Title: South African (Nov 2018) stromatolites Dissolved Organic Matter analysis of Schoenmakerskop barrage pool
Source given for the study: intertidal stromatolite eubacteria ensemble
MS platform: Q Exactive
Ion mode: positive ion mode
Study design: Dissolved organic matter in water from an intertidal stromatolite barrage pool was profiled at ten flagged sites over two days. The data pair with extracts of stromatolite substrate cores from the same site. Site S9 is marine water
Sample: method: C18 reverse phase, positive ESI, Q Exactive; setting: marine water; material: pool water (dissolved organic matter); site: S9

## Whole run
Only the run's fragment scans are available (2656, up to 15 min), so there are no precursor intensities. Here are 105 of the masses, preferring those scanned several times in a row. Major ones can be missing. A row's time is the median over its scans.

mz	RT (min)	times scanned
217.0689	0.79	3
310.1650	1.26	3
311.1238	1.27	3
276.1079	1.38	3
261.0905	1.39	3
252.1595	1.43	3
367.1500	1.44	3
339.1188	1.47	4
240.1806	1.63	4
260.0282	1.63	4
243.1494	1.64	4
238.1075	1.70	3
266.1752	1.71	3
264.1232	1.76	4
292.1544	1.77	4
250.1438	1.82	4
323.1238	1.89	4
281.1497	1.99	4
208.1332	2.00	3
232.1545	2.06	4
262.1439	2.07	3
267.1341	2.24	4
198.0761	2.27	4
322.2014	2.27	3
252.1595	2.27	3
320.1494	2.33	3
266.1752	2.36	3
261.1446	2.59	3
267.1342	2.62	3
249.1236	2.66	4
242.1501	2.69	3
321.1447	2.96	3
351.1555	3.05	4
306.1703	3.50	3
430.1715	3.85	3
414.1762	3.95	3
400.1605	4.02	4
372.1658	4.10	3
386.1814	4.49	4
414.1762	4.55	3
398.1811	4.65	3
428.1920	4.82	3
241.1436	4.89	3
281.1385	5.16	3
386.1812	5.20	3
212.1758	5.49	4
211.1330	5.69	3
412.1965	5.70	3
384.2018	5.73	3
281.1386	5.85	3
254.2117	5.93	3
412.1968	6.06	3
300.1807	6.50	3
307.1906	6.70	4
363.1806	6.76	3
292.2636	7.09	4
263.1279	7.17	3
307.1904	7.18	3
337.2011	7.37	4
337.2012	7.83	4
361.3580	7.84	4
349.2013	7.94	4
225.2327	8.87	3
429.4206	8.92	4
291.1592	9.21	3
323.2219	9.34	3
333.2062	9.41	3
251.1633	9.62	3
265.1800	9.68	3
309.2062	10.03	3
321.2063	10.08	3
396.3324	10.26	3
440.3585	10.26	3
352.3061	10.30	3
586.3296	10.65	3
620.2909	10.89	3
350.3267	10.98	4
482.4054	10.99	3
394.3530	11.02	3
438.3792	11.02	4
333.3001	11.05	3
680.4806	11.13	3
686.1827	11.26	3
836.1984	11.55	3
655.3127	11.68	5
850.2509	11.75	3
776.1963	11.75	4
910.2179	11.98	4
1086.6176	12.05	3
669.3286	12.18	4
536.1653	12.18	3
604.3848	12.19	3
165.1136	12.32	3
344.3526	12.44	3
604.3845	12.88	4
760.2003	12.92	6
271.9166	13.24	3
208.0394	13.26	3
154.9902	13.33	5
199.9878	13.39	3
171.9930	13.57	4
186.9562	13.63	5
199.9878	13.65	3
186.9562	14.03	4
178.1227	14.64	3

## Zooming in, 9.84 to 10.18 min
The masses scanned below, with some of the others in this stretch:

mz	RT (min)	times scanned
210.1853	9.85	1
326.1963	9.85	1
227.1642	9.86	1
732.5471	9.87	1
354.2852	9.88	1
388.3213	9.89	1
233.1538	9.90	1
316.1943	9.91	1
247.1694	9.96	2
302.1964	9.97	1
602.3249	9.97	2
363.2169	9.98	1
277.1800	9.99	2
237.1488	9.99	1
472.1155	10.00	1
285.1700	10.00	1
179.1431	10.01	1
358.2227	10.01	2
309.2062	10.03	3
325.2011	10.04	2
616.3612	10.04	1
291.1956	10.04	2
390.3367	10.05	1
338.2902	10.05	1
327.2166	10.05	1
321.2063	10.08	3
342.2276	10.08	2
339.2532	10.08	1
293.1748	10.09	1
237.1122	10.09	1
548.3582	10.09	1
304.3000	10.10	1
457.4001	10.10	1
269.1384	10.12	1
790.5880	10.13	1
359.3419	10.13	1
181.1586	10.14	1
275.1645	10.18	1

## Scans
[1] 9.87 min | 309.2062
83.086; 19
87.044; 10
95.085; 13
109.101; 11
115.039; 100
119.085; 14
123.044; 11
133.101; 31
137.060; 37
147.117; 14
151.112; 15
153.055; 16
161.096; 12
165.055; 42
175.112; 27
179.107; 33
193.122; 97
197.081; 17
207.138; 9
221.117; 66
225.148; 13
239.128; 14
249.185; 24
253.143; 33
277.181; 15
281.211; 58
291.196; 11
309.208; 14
Ion formula C18H29O4+; adduct and structure open. Estimated probability 1.00.
Annotated peaks: 309.208 precursor; 291.196 C18H27O3+ (H2O lost); 281.211 C17H29O3+ (CO lost); 277.181 C17H25O3+ (CH4O lost); 253.143 C14H21O4+ (C4H8 lost); 249.185 C16H25O2+ (C2H4O2 lost); 239.128 C13H19O4+ (C5H10 lost); 225.148 C13H21O3+ (C5H8O lost); 221.117 C13H17O3+ (C5H12O lost); 207.138 C13H19O2+; 197.081 C10H13O4+; 193.122 C12H17O2+; 179.107 C11H15O2+; 175.112 C12H15O+; 165.055 C9H9O3+; 161.096 C11H13O+; 153.055 C8H9O3+; 151.112 C10H15O+; 147.117 C11H15+; 137.060 C8H9O2+; 133.101 C10H13+; 123.044 C7H7O2+; 119.085 C9H11+; 115.039 C5H7O3+; 109.101 C8H13+; 95.085 C7H11+; 87.044 C4H7O2+; 83.086 C6H11+

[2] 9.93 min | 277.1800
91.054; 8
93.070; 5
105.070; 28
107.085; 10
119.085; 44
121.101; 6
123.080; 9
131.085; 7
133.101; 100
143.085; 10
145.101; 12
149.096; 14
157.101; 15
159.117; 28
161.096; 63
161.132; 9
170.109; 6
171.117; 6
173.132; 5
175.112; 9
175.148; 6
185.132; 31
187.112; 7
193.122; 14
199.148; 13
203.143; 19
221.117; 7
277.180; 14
Ion formula C17H25O3+; adduct and structure open. Estimated probability 1.00.
Annotated peaks: 277.180 precursor; 221.117 C13H17O3+ (C4H8 lost); 203.143 C14H19O+ (C3H6O2 lost); 199.148 C15H19+ (C2H6O3 lost); 193.122 C12H17O2+ (C5H8O lost); 187.112 C13H15O+ (C4H10O2 lost); 185.132 C14H17+ (C3H8O3 lost); 175.148 C13H19+; 175.112 C12H15O+; 173.132 C13H17+; 171.117 C13H15+; 161.132 C12H17+; 161.096 C11H13O+; 159.117 C12H15+; 157.101 C12H13+; 149.096 C10H13O+; 145.101 C11H13+; 143.085 C11H11+; 133.101 C10H13+; 131.085 C10H11+; 123.080 C8H11O+; 121.101 C9H13+; 119.085 C9H11+; 107.085 C8H11+; 105.070 C8H9+; 93.070 C7H9+; 91.054 C7H7+

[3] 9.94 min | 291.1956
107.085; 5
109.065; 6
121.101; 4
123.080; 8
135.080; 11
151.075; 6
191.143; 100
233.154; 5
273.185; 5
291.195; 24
Ion formula C18H27O3+; adduct and structure open. Estimated probability 1.00.
Annotated peaks: 291.195 precursor; 273.185 C18H25O2+ (H2O lost); 233.154 C15H21O2+ (C3H6O lost); 191.143 C13H19O+; 151.075 C9H11O2+; 135.080 C9H11O+; 123.080 C8H11O+; 121.101 C9H13+; 109.065 C7H9O+; 107.085 C8H11+

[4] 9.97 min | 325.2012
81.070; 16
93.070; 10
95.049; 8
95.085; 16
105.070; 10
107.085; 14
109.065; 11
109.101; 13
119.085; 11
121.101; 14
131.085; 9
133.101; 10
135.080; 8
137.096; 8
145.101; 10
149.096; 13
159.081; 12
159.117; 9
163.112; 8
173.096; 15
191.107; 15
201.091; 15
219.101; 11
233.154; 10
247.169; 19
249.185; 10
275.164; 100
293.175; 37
Ion formula C18H29O5+; adduct and structure open. Estimated probability 1.00.
Annotated peaks: 293.175 C17H25O4+ (CH4O lost); 275.164 C17H23O3+; 249.185 C16H25O2+ (C2H4O3 lost); 247.169 C16H23O2+ (C2H6O3 lost); 233.154 C15H21O2+ (C3H8O3 lost); 191.107 C12H15O2+; 173.096 C12H13O+; 163.112 C11H15O+; 159.117 C12H15+; 159.081 C11H11O+; 149.096 C10H13O+; 145.101 C11H13+; 137.096 C9H13O+; 135.080 C9H11O+; 133.101 C10H13+; 131.085 C10H11+; 121.101 C9H13+; 119.085 C9H11+; 109.101 C8H13+; 109.065 C7H9O+; 107.085 C8H11+; 105.070 C8H9+; 95.085 C7H11+; 95.049 C6H7O+; 93.070 C7H9+; 81.070 C6H9+

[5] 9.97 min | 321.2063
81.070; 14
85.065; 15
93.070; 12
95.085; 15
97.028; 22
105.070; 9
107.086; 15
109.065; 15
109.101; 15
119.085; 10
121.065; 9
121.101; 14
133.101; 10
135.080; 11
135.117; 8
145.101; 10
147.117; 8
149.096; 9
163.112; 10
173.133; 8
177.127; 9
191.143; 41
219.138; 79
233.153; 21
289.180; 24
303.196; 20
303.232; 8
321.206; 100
Ion C19H29O4+, likely [M+H]+ of C19H28O4; structure open. Estimated probability 0.71.
Annotated peaks: 321.206 precursor; 303.196 C19H27O3+ (H2O lost); 289.180 C18H25O3+ (CH4O lost); 233.153 C15H21O2+ (C4H8O2 lost); 219.138 C14H19O2+; 191.143 C13H19O+; 177.127 C12H17O+; 173.133 C13H17+; 163.112 C11H15O+; 149.096 C10H13O+; 147.117 C11H15+; 145.101 C11H13+; 135.117 C10H15+; 135.080 C9H11O+; 133.101 C10H13+; 121.101 C9H13+; 121.065 C8H9O+; 119.085 C9H11+; 109.101 C8H13+; 109.065 C7H9O+; 107.086 C8H11+; 105.070 C8H9+; 97.028 C5H5O2+; 95.085 C7H11+; 93.070 C7H9+; 85.065 C5H9O+; 81.070 C6H9+

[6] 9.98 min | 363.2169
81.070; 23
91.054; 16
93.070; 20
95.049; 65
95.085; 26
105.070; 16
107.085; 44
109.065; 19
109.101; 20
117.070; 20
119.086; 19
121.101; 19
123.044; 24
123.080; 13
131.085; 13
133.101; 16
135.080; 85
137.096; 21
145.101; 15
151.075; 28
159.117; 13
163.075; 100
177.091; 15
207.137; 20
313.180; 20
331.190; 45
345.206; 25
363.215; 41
Ion C21H31O5+, likely [M+H]+ of C21H30O5; structure open. Estimated probability 0.85.
Annotated peaks: 363.215 precursor; 345.206 C21H29O4+ (H2O lost); 331.190 C20H27O4+ (CH4O lost); 313.180 C20H25O3+; 207.137 C13H19O2+; 177.091 C11H13O2+; 163.075 C10H11O2+; 159.117 C12H15+; 151.075 C9H11O2+; 145.101 C11H13+; 137.096 C9H13O+; 135.080 C9H11O+; 133.101 C10H13+; 131.085 C10H11+; 123.080 C8H11O+; 123.044 C7H7O2+; 121.101 C9H13+; 119.086 C9H11+; 117.070 C9H9+; 109.101 C8H13+; 109.065 C7H9O+; 107.085 C8H11+; 105.070 C8H9+; 95.085 C7H11+; 95.049 C6H7O+; 93.070 C7H9+; 91.054 C7H7+; 81.070 C6H9+

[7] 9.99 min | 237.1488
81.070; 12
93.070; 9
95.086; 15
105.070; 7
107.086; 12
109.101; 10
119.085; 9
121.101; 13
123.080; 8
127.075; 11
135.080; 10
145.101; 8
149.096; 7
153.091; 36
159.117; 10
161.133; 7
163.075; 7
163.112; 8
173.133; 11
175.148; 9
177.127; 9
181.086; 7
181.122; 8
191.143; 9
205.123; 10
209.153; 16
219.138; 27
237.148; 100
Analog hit: Terrecyclic Acid | C=C1C(=O)CC2C3CCC(C(=O)O)C12CC3(C)C | [M+H]+ | delta -12.0000 | -C. Likely C14H20O3, observed as [M+H]+. The scaffold is a hypothesis.
Annotated peaks: 237.148 precursor; 219.138 C14H19O2+ (H2O lost); 209.153 C13H21O2+ (CO lost); 191.143 C13H19O+ (CH2O2 lost); 181.086 C10H13O3+ (C4H8 lost); 177.127 C12H17O+ (C2H4O2 lost); 175.148 C13H19+ (CH2O3 lost); 173.133 C13H17+ (CH2O2 + H2O lost); 163.112 C11H15O+ (C3H6O2 lost); 163.075 C10H11O2+ (C4H10O lost); 161.133 C12H17+ (C2H4O3 lost); 159.117 C12H15+ (C2H6O3 lost); 153.091 C9H13O2+ (C5H8O lost); 149.096 C10H13O+ (C4H8O2 lost); 145.101 C11H13+ (C3H8O3 lost); 135.080 C9H11O+; 123.080 C8H11O+; 121.101 C9H13+; 119.085 C9H11+; 109.101 C8H13+; 107.086 C8H11+; 105.070 C8H9+; 95.086 C7H11+; 93.070 C7H9+; 81.070 C6H9+

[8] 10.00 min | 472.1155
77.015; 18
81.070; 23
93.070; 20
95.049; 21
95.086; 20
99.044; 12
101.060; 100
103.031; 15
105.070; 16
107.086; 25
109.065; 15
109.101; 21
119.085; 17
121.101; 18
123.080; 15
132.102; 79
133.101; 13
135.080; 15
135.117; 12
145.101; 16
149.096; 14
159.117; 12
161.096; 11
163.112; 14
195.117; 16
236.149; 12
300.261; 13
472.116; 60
Fragments with one fitting formula: 163.112 C11H15O+, 159.117 C12H15+, 149.096 C10H13O+, 145.101 C11H13+, 135.117 C10H15+, 135.080 C9H11O+, 133.101 C10H13+, 132.102 C6H14NO2+, 123.080 C8H11O+, 121.101 C9H13+, 119.085 C9H11+, 109.101 C8H13+, 109.065 C7H9O+, 107.086 C8H11+, 105.070 C8H9+, 101.060 C5H9O2+, 99.044 C5H7O2+, 95.086 C7H11+, 95.049 C6H7O+, 93.070 C7H9+, 81.070 C6H9+. Formula candidates: C23H23NO8P+, score 0.15. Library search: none.

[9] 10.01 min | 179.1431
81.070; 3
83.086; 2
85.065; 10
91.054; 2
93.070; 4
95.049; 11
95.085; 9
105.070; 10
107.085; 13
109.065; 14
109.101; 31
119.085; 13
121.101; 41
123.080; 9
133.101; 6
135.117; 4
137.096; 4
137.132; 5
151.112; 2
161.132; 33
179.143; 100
Ion formula C12H19O+; adduct and structure open. Estimated probability 1.00.
Annotated peaks: 179.143 precursor; 161.132 C12H17+ (H2O lost); 151.112 C10H15O+ (C2H4 lost); 137.132 C10H17+ (C2H2O lost); 137.096 C9H13O+ (C3H6 lost); 135.117 C10H15+ (C2H4O lost); 133.101 C10H13+ (C2H6O lost); 123.080 C8H11O+ (C4H8 lost); 121.101 C9H13+ (C3H6O lost); 119.085 C9H11+ (C3H8O lost); 109.101 C8H13+ (C4H6O lost); 109.065 C7H9O+ (C5H10 lost); 107.085 C8H11+ (C4H8O lost); 105.070 C8H9+ (C4H10O lost); 95.085 C7H11+ (C5H8O lost); 95.049 C6H7O+ (C6H12 lost); 93.070 C7H9+ (C5H10O lost); 91.054 C7H7+ (C5H12O lost); 85.065 C5H9O+ (C7H10 lost); 83.086 C6H11+ (C6H8O lost); 81.070 C6H9+ (C6H10O lost)

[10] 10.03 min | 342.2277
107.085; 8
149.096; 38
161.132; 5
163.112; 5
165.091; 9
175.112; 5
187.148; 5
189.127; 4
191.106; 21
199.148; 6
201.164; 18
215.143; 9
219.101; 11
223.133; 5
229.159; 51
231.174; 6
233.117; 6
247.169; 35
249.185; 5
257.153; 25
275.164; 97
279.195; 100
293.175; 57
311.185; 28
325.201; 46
Ion C18H32NO5+, likely [M+NH4]+ of C18H28O5; structure open. Estimated probability 0.99.
Annotated peaks: 325.201 C18H29O5+ (NH3 lost); 311.185 C17H27O5+ (CH5N lost); 293.175 C17H25O4+; 279.195 C17H27O3+ (CH5NO2 lost); 275.164 C17H23O3+; 257.153 C17H21O2+; 249.185 C16H25O2+ (C2H7NO3 lost); 247.169 C16H23O2+; 231.174 C16H23O+; 229.159 C16H21O+; 223.133 C13H19O3+; 215.143 C15H19O+; 201.164 C15H21+; 199.148 C15H19+; 187.148 C14H19+; 175.112 C12H15O+; 165.091 C10H13O2+; 163.112 C11H15O+; 161.132 C12H17+; 149.096 C10H13O+; 107.085 C8H11+

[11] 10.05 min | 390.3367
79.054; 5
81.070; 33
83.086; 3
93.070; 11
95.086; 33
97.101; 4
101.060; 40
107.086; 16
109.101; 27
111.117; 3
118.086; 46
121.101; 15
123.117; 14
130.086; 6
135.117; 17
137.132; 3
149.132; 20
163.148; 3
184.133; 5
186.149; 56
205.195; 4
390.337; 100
Ion C25H44NO2+, likely [M+H]+ of C25H43NO2; structure open. Estimated probability 0.90.
Annotated peaks: 390.337 precursor; 205.195 C15H25+; 186.149 C10H20NO2+; 184.133 C10H18NO2+; 163.148 C12H19+; 149.132 C11H17+; 137.132 C10H17+; 135.117 C10H15+; 130.086 C6H12NO2+; 123.117 C9H15+; 121.101 C9H13+; 118.086 C5H12NO2+; 111.117 C8H15+; 109.101 C8H13+; 107.086 C8H11+; 101.060 C5H9O2+; 97.101 C7H13+; 95.086 C7H11+; 93.070 C7H9+; 83.086 C6H11+; 81.070 C6H9+; 79.054 C6H7+

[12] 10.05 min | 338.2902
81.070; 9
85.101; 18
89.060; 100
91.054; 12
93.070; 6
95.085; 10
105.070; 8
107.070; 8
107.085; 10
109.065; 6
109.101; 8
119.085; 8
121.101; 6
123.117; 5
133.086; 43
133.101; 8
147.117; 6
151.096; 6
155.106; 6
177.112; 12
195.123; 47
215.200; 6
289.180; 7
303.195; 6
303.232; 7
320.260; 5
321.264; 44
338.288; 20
Ion C17H40NO5+, likely [M+NH4]+ of C17H36O5; structure open. Estimated probability 0.94. Likely class: Organooxygen compounds.
Chance of each structure for C17H36O5 [M+NH4]+: 2-[2-[2-(2-nonoxyethoxy)ethoxy]ethoxy]ethanol, CCCCCCCCCOCCOCCOCCOCCO (34%); 2-[2-[2-[2-(7-methyloctoxy)ethoxy]ethoxy]ethoxy]ethanol, CC(C)CCCCCCOCCOCCOCCOCCO (6%); other (60%)
Annotated peaks: 338.288 precursor; 321.264 C17H37O5+ (NH3 lost); 195.123 C8H19O5+; 155.106 C9H15O2+; 151.096 C6H15O4+; 147.117 C11H15+; 133.101 C10H13+; 123.117 C9H15+; 121.101 C9H13+; 119.085 C9H11+; 109.101 C8H13+; 109.065 C7H9O+; 107.085 C8H11+; 107.070 C4H11O3+; 105.070 C8H9+; 95.085 C7H11+; 93.070 C7H9+; 91.054 C7H7+; 85.101 C6H13+; 81.070 C6H9+

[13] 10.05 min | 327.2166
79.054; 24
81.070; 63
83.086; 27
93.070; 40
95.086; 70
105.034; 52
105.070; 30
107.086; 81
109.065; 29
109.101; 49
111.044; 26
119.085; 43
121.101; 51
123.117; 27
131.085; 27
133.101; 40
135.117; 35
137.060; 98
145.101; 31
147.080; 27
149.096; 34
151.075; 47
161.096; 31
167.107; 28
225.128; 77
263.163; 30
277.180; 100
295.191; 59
Best ion formula, uncertain: C18H31O5+. Estimated probability 0.88.
Chance of each structure for C18H30O5 [M+H]+: CCC=C(C)C=CCCCC1(OC)CC(C)C(CC(=O)O)OO1 (20%); Albocycline C, COC1C=CC(C)(O)CCC(=O)OC(C)C(C)(O)CCC=C1C (4%); manadoperoxide A, CC=C(C)C=CCCCC1(OC)CC(C)C(CC(=O)OC)OO1 (4%); other (72%)
Annotated peaks: 295.191 C17H27O4+ (CH4O lost); 277.180 C17H25O3+; 225.128 C16H17O+; 167.107 C10H15O2+; 161.096 C11H13O+; 151.075 C9H11O2+; 149.096 C10H13O+; 147.080 C10H11O+; 145.101 C11H13+; 137.060 C8H9O2+; 135.117 C10H15+; 133.101 C10H13+; 131.085 C10H11+; 123.117 C9H15+; 121.101 C9H13+; 119.085 C9H11+; 111.044 C6H7O2+; 109.101 C8H13+; 109.065 C7H9O+; 107.086 C8H11+; 105.070 C8H9+; 105.034 C7H5O+; 95.086 C7H11+; 93.070 C7H9+; 83.086 C6H11+; 81.070 C6H9+; 79.054 C6H7+

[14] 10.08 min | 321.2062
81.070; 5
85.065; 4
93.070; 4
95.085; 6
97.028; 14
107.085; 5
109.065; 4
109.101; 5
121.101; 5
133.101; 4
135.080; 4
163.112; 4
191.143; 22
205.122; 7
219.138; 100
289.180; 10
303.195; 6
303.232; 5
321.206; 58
Ion C19H29O4+, likely [M+H]+ of C19H28O4; structure open. Estimated probability 0.72.
Annotated peaks: 321.206 precursor; 303.195 C19H27O3+ (H2O lost); 289.180 C18H25O3+ (CH4O lost); 219.138 C14H19O2+; 205.122 C13H17O2+; 191.143 C13H19O+; 163.112 C11H15O+; 135.080 C9H11O+; 133.101 C10H13+; 121.101 C9H13+; 109.101 C8H13+; 109.065 C7H9O+; 107.085 C8H11+; 97.028 C5H5O2+; 95.085 C7H11+; 93.070 C7H9+; 85.065 C5H9O+; 81.070 C6H9+

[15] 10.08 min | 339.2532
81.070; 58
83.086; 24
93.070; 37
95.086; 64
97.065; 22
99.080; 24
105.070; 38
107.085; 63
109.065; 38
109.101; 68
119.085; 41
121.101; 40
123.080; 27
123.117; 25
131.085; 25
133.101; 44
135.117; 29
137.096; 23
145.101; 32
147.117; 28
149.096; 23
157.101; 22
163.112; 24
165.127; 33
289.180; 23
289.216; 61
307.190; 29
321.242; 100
Ion formula C20H35O4+; adduct and structure open. Estimated probability 1.00.
Annotated peaks: 321.242 C20H33O3+ (H2O lost); 289.216 C19H29O2+; 165.127 C11H17O+; 163.112 C11H15O+; 157.101 C12H13+; 149.096 C10H13O+; 147.117 C11H15+; 145.101 C11H13+; 137.096 C9H13O+; 135.117 C10H15+; 133.101 C10H13+; 131.085 C10H11+; 123.117 C9H15+; 123.080 C8H11O+; 121.101 C9H13+; 119.085 C9H11+; 109.101 C8H13+; 109.065 C7H9O+; 107.085 C8H11+; 105.070 C8H9+; 99.080 C6H11O+; 97.065 C6H9O+; 95.086 C7H11+; 93.070 C7H9+; 83.086 C6H11+; 81.070 C6H9+

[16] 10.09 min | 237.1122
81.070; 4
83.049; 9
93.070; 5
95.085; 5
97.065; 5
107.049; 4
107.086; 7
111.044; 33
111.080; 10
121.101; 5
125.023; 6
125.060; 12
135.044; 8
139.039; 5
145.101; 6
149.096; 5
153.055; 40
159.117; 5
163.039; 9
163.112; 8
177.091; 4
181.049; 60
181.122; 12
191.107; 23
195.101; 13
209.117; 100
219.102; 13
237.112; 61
Ion formula C13H17O4+; adduct and structure open. Estimated probability 0.99.
Annotated peaks: 237.112 precursor; 219.102 C13H15O3+ (H2O lost); 209.117 C12H17O3+ (CO lost); 195.101 C11H15O3+ (C2H2O lost); 191.107 C12H15O2+ (CH2O2 lost); 181.122 C11H17O2+ (C2O2 lost); 181.049 C9H9O4+ (C4H8 lost); 177.091 C11H13O2+ (C2H4O2 lost); 163.112 C11H15O+ (C2H2O3 lost); 163.039 C9H7O3+ (C4H10O lost); 159.117 C12H15+ (CH2O4 lost); 153.055 C8H9O3+ (C5H8O lost); 149.096 C10H13O+ (C3H4O3 lost); 145.101 C11H13+ (C2H4O4 lost); 139.039 C7H7O3+ (C6H10O lost); 135.044 C8H7O2+; 125.060 C7H9O2+; 125.023 C6H5O3+; 121.101 C9H13+; 111.080 C7H11O+; 111.044 C6H7O2+; 107.086 C8H11+; 107.049 C7H7O+; 97.065 C6H9O+; 95.085 C7H11+; 93.070 C7H9+; 83.049 C5H7O+; 81.070 C6H9+

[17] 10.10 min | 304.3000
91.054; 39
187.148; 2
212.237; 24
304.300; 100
Ion formula C21H38N+; adduct and structure open. Estimated probability 1.00.
Annotated peaks: 304.300 precursor; 212.237 C14H30N+ (C7H8 lost); 91.054 C7H7+

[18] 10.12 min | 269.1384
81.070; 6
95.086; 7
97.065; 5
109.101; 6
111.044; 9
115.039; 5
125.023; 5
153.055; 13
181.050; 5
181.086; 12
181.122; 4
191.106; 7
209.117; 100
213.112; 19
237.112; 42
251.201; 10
Ion formula C14H21O5+; adduct and structure open. Estimated probability 1.00.
Annotated peaks: 237.112 C13H17O4+ (CH4O lost); 213.112 C11H17O4+ (C3H4O lost); 209.117 C12H17O3+ (C2H4O2 lost); 191.106 C12H15O2+ (C2H6O3 lost); 181.122 C11H17O2+ (C3H4O3 lost); 181.086 C10H13O3+ (C4H8O2 lost); 181.050 C9H9O4+ (C5H12O lost); 153.055 C8H9O3+; 125.023 C6H5O3+; 115.039 C5H7O3+; 111.044 C6H7O2+; 109.101 C8H13+; 97.065 C6H9O+; 95.086 C7H11+; 81.070 C6H9+

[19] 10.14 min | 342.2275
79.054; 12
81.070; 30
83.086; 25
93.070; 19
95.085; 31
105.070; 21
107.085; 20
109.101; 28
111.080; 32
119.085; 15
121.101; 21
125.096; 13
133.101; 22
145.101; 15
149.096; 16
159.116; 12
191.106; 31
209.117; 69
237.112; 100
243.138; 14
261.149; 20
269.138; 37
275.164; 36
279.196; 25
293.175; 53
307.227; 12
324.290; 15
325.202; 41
Ion C18H32NO5+, likely [M+NH4]+ of C18H28O5; structure open. Estimated probability 0.85.
Annotated peaks: 325.202 C18H29O5+ (NH3 lost); 293.175 C17H25O4+; 279.196 C17H27O3+ (CH5NO2 lost); 275.164 C17H23O3+; 269.138 C14H21O5+ (C4H11N lost); 261.149 C16H21O3+; 243.138 C16H19O2+; 209.117 C12H17O3+; 159.116 C12H15+; 149.096 C10H13O+; 145.101 C11H13+; 133.101 C10H13+; 125.096 C8H13O+; 121.101 C9H13+; 119.085 C9H11+; 111.080 C7H11O+; 109.101 C8H13+; 107.085 C8H11+; 105.070 C8H9+; 95.085 C7H11+; 93.070 C7H9+; 83.086 C6H11+; 81.070 C6H9+; 79.054 C6H7+

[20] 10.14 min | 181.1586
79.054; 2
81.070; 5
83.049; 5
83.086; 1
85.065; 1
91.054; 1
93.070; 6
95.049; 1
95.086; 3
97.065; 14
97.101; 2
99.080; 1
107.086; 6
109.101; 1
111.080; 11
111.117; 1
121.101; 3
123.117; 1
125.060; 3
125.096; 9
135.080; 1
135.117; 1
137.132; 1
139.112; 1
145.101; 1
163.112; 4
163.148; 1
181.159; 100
Ion formula C12H21O+; adduct and structure open. Estimated probability 1.00.
Annotated peaks: 181.159 precursor; 163.148 C12H19+ (H2O lost); 139.112 C9H15O+ (C3H6 lost); 137.132 C10H17+ (C2H4O lost); 135.117 C10H15+ (C2H6O lost); 125.096 C8H13O+ (C4H8 lost); 123.117 C9H15+ (C3H6O lost); 121.101 C9H13+ (C3H8O lost); 111.117 C8H15+ (C4H6O lost); 111.080 C7H11O+ (C5H10 lost); 109.101 C8H13+ (C4H8O lost); 107.086 C8H11+ (C4H10O lost); 99.080 C6H11O+ (C6H10 lost); 97.101 C7H13+ (C5H8O lost); 97.065 C6H9O+ (C6H12 lost); 95.086 C7H11+ (C5H10O lost); 95.049 C6H7O+ (C6H14 lost); 93.070 C7H9+ (C5H12O lost); 91.054 C7H7+; 85.065 C5H9O+ (C7H12 lost); 83.086 C6H11+ (C6H10O lost); 83.049 C5H7O+ (C7H14 lost); 81.070 C6H9+; 79.054 C6H7+

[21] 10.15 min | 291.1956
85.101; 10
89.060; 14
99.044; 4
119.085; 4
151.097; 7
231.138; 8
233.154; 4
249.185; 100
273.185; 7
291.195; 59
Ion formula C18H27O3+; adduct and structure open. Estimated probability 1.00.
Annotated peaks: 291.195 precursor; 273.185 C18H25O2+ (H2O lost); 249.185 C16H25O2+ (C2H2O lost); 233.154 C15H21O2+ (C3H6O lost); 231.138 C15H19O2+ (C3H8O lost); 119.085 C9H11+; 99.044 C5H7O2+; 85.101 C6H13+

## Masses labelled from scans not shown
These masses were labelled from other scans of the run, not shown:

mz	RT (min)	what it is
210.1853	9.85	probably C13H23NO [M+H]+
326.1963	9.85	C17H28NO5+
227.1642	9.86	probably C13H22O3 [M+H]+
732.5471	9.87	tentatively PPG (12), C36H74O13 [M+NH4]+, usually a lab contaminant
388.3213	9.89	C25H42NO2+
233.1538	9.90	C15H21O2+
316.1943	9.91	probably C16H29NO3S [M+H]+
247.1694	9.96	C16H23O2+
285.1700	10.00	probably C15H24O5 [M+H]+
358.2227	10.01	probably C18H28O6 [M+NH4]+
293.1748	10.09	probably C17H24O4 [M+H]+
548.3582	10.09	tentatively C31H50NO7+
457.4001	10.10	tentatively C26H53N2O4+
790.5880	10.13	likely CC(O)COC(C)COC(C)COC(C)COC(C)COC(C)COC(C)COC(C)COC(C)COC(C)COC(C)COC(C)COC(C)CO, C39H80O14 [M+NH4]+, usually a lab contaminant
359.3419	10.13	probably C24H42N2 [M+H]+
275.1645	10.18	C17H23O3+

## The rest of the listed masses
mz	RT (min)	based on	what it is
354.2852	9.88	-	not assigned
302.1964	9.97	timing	probably [M+NH4]+ of the molecule that gives 285.1700 (C15H24O5)
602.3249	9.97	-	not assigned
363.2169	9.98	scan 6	probably C21H30O5 [M+H]+
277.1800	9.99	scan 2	C17H25O3+
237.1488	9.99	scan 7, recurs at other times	probably C14H20O3 [M+H]+ (perhaps background, or a peak's tail)
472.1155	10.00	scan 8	not assigned
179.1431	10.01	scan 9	C12H19O+
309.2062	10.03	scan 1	C18H29O4+
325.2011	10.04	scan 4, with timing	probably [M+H]+ of the molecule that gives 342.2276 (C18H28O5)
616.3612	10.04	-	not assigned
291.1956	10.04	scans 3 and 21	C18H27O3+
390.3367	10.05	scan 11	probably C25H43NO2 [M+H]+
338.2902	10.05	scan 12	probably C17H36O5 [M+NH4]+
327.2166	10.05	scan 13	tentatively C18H31O5+
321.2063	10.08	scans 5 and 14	probably C19H28O4 [M+H]+
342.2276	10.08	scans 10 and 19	probably C18H28O5 [M+NH4]+
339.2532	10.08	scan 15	C20H35O4+
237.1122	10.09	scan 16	C13H17O4+
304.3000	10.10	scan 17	C21H38N+
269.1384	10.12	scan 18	C14H21O5+
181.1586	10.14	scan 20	C12H21O+

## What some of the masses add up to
- At 10.00 min, 2 masses probably come from one molecule, C15H24O5: 285.1700 [M+H]+ and 302.1964 [M+NH4]+.
- At 10.08 min, 2 masses probably come from one molecule, C18H28O5: 342.2276 [M+NH4]+ and 325.2011 [M+H]+.